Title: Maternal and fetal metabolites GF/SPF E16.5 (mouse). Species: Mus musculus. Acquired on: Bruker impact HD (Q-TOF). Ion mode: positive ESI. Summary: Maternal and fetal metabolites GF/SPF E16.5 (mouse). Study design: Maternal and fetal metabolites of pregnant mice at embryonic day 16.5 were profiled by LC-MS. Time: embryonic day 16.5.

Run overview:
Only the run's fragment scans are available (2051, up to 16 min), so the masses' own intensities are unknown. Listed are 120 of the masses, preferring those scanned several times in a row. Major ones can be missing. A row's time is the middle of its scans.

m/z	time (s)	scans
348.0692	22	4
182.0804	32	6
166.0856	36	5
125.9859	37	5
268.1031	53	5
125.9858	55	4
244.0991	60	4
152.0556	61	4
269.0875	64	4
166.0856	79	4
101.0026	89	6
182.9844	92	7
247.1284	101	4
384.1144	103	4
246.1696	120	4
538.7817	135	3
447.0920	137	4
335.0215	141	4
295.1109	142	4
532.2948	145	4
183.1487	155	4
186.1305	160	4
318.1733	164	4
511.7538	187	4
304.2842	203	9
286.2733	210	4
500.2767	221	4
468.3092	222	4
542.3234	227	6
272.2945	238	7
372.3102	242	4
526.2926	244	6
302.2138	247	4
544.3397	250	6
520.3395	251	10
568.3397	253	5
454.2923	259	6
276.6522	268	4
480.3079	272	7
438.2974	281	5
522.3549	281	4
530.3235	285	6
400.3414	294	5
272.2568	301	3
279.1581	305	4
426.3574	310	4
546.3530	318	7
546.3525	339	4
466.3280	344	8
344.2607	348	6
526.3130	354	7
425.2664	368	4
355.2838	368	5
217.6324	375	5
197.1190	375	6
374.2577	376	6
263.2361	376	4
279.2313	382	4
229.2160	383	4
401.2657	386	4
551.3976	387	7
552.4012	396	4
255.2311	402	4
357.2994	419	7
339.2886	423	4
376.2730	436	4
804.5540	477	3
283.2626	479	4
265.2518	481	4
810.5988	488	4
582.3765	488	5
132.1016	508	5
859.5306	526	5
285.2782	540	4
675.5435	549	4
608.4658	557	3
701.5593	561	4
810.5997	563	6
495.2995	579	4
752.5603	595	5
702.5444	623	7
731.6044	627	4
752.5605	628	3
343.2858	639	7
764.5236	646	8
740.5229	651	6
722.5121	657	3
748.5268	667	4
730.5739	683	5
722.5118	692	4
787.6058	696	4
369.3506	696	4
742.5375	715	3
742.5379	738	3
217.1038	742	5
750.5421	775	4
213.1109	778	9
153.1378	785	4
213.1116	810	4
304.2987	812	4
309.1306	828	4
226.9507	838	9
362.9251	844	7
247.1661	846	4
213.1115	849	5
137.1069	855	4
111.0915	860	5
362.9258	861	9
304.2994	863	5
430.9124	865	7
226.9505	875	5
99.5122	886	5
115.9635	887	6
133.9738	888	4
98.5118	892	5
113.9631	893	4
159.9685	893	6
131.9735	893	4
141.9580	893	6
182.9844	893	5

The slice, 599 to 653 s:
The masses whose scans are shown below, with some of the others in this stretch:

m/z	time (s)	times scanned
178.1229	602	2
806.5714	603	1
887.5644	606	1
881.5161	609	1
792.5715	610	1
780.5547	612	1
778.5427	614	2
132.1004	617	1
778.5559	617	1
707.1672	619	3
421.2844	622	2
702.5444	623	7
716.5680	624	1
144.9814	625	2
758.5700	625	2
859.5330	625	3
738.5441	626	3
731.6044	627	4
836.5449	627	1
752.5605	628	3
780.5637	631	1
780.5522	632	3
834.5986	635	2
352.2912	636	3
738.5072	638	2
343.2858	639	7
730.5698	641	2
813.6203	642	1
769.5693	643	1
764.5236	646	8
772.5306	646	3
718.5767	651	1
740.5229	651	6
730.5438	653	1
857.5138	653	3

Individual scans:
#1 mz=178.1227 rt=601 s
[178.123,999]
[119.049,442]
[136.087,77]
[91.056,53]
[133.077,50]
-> Ion formula C11H16NO+; adduct and structure open. (p = 0.99).
Peak assignments:
  119.049 C8H7O+ (loss of C3H9N)
  136.087 C9H12O+•
  178.123 C11H16NO+ (precursor)

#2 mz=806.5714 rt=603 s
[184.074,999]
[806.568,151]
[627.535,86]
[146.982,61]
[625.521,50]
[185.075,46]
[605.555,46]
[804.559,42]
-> Ion C46H81NO8P+, likely [M+H]+ of C46H80NO8P; structure open. (p = 0.91) Class: Glycerophospholipids.

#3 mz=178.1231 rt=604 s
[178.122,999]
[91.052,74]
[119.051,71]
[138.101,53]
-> Ion formula C11H16NO+; adduct and structure open. A better scan would help confirm this.

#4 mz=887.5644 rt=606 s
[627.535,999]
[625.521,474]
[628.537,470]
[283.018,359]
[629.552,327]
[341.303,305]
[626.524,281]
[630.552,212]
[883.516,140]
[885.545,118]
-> Likely the lipid PI 38:4 (C47H83O13P, [M+H]+). A better scan would help confirm this. (p = 0.72).
Peak assignments:
  341.303 C21H41O3+
  625.521 C41H69O4+
  626.524 C41H70O4+•
  627.535 C41H71O4+
  629.552 C41H73O4+

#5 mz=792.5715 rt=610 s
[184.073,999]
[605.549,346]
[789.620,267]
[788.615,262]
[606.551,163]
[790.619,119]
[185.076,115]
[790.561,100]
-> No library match. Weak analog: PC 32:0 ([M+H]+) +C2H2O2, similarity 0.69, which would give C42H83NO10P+. Formula: undetermined.

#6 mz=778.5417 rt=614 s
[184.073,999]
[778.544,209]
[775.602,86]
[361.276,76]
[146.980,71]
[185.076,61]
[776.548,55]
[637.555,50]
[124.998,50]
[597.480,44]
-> Likely the lipid PC 36:6 (C44H76NO8P, [M+H]+). (p = 0.75).
Peak assignments:
  124.998 C2H6O4P+
  184.073 C5H15NO4P+
  637.555 C43H73O3+
  778.544 C44H77NO8P+ (precursor)

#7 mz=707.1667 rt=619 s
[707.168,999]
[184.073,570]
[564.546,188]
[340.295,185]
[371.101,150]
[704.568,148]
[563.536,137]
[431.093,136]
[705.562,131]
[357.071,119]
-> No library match. Formula: undetermined.

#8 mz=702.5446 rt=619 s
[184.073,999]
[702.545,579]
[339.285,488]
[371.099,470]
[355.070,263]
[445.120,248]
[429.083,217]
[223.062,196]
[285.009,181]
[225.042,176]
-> Tentative composition C39H77NO7P+. A better scan would help confirm this.

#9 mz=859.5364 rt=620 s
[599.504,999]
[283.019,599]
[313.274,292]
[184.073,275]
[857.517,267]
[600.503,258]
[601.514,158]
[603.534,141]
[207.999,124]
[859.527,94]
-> Ion C45H80O13P+, likely [M+H]+ of C45H79O13P; structure open. (p = 0.86). Class: Glycerophospholipids. A better scan would help confirm this.
Peak assignments:
  283.019 C8H12O9P+
  313.274 C19H37O3+
  599.504 C39H67O4+
  601.514 C39H69O4+
  603.534 C39H71O4+
  859.527 C45H80O13P+ (precursor)

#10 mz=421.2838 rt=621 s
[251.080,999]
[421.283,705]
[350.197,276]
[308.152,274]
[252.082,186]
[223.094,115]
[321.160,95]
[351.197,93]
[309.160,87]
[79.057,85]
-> Ion C27H37N2O2+, likely [M+H]+ of C27H36N2O2; structure open. (p = 0.75). Class: Anthracenes.
Peak assignments:
  251.080 C15H11N2O2+
  308.152 C19H20N2O2+•
  309.160 C19H21N2O2+
  321.160 C20H21N2O2+
  350.197 C22H26N2O2+•
  421.283 C27H37N2O2+ (precursor)
Chance of each structure for C27H36N2O2 [M+H]+:
  1-(2-ethylhexylamino)-4-(pentylamino)anthracene-9,10-dione, CCCCCNc1ccc(NCC(CC)CCCC)c2c1C(=O)c1ccccc1C2=O: 19%
  CCCCC(CC)CNc1ccc(NCCC(C)C)c2c1C(=O)c1ccccc1C2=O: 17%
  none of these: 64%

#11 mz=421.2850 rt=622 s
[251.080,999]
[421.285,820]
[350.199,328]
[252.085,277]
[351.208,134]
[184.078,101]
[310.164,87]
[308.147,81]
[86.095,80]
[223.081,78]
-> Ion C27H37N2O2+, likely [M+H]+ of C27H36N2O2; structure open. (p = 0.83). Class: Anthracenes.
Peak assignments:
  251.080 C15H11N2O2+
  350.199 C22H26N2O2+•
  421.285 C27H37N2O2+ (precursor)
Chance of each structure for C27H36N2O2 [M+H]+:
  1-(2-ethylhexylamino)-4-(pentylamino)anthracene-9,10-dione, CCCCCNc1ccc(NCC(CC)CCCC)c2c1C(=O)c1ccccc1C2=O: 32%
  CCCCC(CC)CNc1ccc(NCCC(C)C)c2c1C(=O)c1ccccc1C2=O: 29%
  none of these: 39%

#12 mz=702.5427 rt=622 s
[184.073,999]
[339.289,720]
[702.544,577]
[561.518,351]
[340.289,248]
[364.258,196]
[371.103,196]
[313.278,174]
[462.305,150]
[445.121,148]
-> Tentative composition C39H77NO7P+. (p = 0.83). Class: Glycerophospholipids.
Peak assignments:
  184.073 C5H15NO4P+
  339.289 C21H39O3+
  364.258 C18H39NO4P+
  561.518 C37H69O3+
  702.544 C39H77NO7P+ (precursor)

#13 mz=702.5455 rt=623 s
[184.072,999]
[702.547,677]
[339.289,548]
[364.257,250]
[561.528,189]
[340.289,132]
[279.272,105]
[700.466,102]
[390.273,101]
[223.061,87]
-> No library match. Formula: undetermined. Neutral losses: C2H8NO4P to 561.528.

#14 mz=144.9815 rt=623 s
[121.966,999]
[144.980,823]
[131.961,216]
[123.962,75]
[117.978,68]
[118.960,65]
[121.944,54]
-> Likely inorganic or metal-containing ion. (p = 0.80)

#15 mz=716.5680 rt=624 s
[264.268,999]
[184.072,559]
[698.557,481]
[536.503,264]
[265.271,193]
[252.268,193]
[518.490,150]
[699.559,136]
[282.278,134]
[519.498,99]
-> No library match. Formula: undetermined. Neutral losses: H2O to 698.557, C6H12O6 to 536.503.

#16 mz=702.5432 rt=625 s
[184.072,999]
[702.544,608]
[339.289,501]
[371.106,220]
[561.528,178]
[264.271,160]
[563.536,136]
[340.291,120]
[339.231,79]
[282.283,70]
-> Tentative composition C39H77NO7P+. (p = 0.75). Class: Glycerophospholipids.
Peak assignments:
  184.072 C5H15NO4P+
  339.231 C23H31O2+
  339.289 C21H39O3+
  563.536 C37H71O3+
  702.544 C39H77NO7P+ (precursor)

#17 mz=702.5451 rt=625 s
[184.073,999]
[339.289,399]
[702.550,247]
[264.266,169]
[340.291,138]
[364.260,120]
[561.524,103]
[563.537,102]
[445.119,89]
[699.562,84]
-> Tentative composition C39H77NO7P+. A better scan would help confirm this. (p = 0.73).
Peak assignments:
  184.073 C5H15NO4P+
  264.266 C18H34N+
  339.289 C21H39O3+
  561.524 C37H69O3+
  563.537 C37H71O3+

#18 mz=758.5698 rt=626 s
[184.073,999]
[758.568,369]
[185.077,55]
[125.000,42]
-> PC 34:2, C42H80NO8P, [M+H]+; phosphatidylcholine by its class-specific fragments.
Peak assignments:
  125.000 C2H6O4P+
  184.073 C5H15NO4P+
  758.568 C42H81NO8P+ (precursor)

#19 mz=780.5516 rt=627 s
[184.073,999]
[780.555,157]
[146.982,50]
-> Ion formula C42H80NNaO8P+; adduct and structure open. (p = 0.98). Class: Glycerophospholipids. Another ion of the same compound would help confirm this.
Peak assignments:
  146.982 C2H5NaO4P+
  780.555 C42H80NNaO8P+ (precursor)

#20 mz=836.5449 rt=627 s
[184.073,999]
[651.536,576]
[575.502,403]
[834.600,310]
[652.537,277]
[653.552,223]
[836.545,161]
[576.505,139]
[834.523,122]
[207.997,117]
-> Ion C46H79NO10P+, likely [M+H]+ of C46H78NO10P; structure open. (p = 0.95). Class: Glycerophospholipids.
Peak assignments:
  184.073 C5H15NO4P+
  575.502 C37H67O4+
  653.552 C43H73O4+
  836.545 C46H79NO10P+ (precursor)

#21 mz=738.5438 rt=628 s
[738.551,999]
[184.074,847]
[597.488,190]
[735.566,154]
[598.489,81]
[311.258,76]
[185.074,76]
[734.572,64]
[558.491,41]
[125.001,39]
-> ether phosphatidylcholine; PC O-34:5; C42H76NO7P; [M+H]+.
Peak assignments:
  311.258 C19H35O3+
  597.488 C39H65O4+

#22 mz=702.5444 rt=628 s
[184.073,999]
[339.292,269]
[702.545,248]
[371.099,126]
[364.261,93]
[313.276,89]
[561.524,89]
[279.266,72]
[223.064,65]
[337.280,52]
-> Tentative composition C39H77NO7P+. (p = 0.75). Class: Glycerophospholipids.
Peak assignments:
  184.073 C5H15NO4P+
  279.266 C19H35O+
  339.292 C24H37N+•
  561.524 C37H69O3+
  702.545 C39H77NO7P+ (precursor)

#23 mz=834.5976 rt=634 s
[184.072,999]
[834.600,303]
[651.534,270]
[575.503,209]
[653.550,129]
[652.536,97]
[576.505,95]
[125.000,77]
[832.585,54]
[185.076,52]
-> Lipid PC 40:6 (C48H84NO8P, [M+H]+); chains and positions are not fixed. (p = 0.93).
Peak assignments:
  125.000 C2H6O4P+
  184.072 C5H15NO4P+
  575.503 C37H67O4+
  834.600 C48H85NO8P+ (precursor)

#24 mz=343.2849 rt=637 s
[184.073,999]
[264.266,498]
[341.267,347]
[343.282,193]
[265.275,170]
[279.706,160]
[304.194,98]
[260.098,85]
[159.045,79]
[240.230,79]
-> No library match. Ranked ion formulas (unconfirmed): C21H35N4+ 0.15.

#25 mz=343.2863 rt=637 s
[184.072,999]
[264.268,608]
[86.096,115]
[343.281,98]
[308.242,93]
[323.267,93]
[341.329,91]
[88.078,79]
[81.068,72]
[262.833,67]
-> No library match. Formula: undetermined. Fragments with one fitting formula: 86.096 C5H12N+.

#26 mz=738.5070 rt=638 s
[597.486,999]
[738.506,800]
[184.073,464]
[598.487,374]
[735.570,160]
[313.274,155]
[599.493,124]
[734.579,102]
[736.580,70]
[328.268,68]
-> Ion formula C41H73NO8P+; adduct and structure open. (p = 0.99). Class: Glycerophospholipids.
Peak assignments:
  184.073 C5H15NO4P+
  597.486 C39H65O4+
  738.506 C41H73NO8P+ (precursor)

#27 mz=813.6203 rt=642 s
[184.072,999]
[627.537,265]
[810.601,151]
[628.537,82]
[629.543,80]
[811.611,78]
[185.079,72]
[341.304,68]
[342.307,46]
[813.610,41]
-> Likely the lipid PC 38:3 (C46H86NO8P, [M+H]+). The selected precursor is its M+1 isotope peak. (p = 0.76)

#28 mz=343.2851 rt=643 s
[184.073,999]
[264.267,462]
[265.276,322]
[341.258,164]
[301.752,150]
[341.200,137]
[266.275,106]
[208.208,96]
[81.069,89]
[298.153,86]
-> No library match. Formula: undetermined.

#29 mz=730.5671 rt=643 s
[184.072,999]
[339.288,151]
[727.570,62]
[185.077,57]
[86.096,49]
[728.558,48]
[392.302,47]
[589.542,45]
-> Tentative composition C41H81NO7P+.
Peak assignments:
  86.096 C5H12N+
  184.072 C5H15NO4P+
  339.288 C21H39O3+

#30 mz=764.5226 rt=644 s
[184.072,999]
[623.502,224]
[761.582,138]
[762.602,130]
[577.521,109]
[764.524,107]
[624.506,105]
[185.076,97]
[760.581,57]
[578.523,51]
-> Ion formula C43H75NO8P+; adduct and structure open. (p = 0.99). Class: Glycerophospholipids.
Peak assignments:
  184.072 C5H15NO4P+
  623.502 C41H67O4+
  764.524 C43H75NO8P+ (precursor)

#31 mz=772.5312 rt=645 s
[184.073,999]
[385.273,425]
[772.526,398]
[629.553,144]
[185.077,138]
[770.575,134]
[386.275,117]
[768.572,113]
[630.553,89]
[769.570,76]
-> Tentative composition C45H75NO7P+. (p = 0.82). Class: Glycerophospholipids.
Peak assignments:
  184.073 C5H15NO4P+
  629.553 C44H71NO+•
  772.526 C45H75NO7P+ (precursor)

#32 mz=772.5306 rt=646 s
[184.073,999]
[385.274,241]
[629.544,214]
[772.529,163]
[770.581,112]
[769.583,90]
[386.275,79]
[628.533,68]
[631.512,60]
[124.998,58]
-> Tentative composition C45H75NO7P+. (p = 0.82). Class: Glycerophospholipids.
Peak assignments:
  124.998 C2H6O4P+
  184.073 C5H15NO4P+
  385.274 C25H37O3+
  772.529 C45H75NO7P+ (precursor)

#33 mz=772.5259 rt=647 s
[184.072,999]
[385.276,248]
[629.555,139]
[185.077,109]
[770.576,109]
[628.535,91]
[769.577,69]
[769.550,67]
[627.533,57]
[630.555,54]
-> Tentative composition C45H75NO7P+. (p = 0.82). Class: Glycerophospholipids.
Peak assignments:
  184.072 C5H15NO4P+
  385.276 C28H35N+•
  627.533 C41H71O4+
  629.555 C44H71NO+•

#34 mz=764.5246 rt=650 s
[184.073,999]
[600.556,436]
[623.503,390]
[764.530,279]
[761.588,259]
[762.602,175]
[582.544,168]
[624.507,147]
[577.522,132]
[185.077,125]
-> Tentative composition C43H75NO8P+. (p = 0.59).
Peak assignments:
  184.073 C5H15NO4P+
  577.522 C40H67NO+•
  623.503 C41H67O4+

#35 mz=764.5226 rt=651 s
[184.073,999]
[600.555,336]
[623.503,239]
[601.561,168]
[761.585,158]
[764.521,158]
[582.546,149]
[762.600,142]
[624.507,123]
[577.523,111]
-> Tentative composition C43H75NO8P+. (p = 0.59).
Peak assignments:
  184.073 C5H15NO4P+
  577.523 C40H67NO+•
  623.503 C41H67O4+
  624.507 C37H71NO4P+
  764.521 C43H75NO8P+ (precursor)

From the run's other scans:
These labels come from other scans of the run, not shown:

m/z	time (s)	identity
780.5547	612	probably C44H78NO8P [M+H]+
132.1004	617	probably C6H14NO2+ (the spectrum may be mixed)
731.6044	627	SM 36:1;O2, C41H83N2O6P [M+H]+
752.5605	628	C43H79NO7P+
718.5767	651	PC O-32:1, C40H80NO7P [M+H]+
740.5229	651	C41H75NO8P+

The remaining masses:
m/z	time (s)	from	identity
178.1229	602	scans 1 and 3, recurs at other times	C11H16NO+ (perhaps background, or a peak's tail)
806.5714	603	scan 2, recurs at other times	probably C46H80NO8P [M+H]+ (perhaps background, or a peak's tail)
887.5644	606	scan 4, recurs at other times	likely PI 38:4, C47H83O13P [M+H]+ (perhaps background, or a peak's tail)
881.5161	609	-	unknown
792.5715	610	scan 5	unknown
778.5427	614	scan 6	likely PC 36:6, C44H76NO8P [M+H]+
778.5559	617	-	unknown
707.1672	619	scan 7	unknown
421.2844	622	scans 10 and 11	probably C27H36N2O2 [M+H]+
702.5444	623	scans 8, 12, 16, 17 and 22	tentatively C39H77NO7P+
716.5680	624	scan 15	unknown
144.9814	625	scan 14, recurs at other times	probably an inorganic or metal-containing ion (perhaps background, or a peak's tail)
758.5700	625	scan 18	PC 34:2, C42H80NO8P [M+H]+
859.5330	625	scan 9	probably C45H79O13P [M+H]+
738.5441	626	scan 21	PC O-34:5, C42H76NO7P [M+H]+
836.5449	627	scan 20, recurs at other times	probably C46H78NO10P [M+H]+ (perhaps background, or a peak's tail)
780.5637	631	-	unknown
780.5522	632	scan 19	probably C42H80NNaO8P+
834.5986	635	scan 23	PC 40:6, C48H84NO8P [M+H]+
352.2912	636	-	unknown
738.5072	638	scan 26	C41H73NO8P+
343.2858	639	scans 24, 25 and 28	unknown
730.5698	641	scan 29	tentatively C41H81NO7P+
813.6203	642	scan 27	perhaps an isotope peak of C46H87NO8P+
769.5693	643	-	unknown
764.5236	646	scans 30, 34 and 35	C43H75NO8P+
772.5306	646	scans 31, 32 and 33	tentatively C45H75NO7P+
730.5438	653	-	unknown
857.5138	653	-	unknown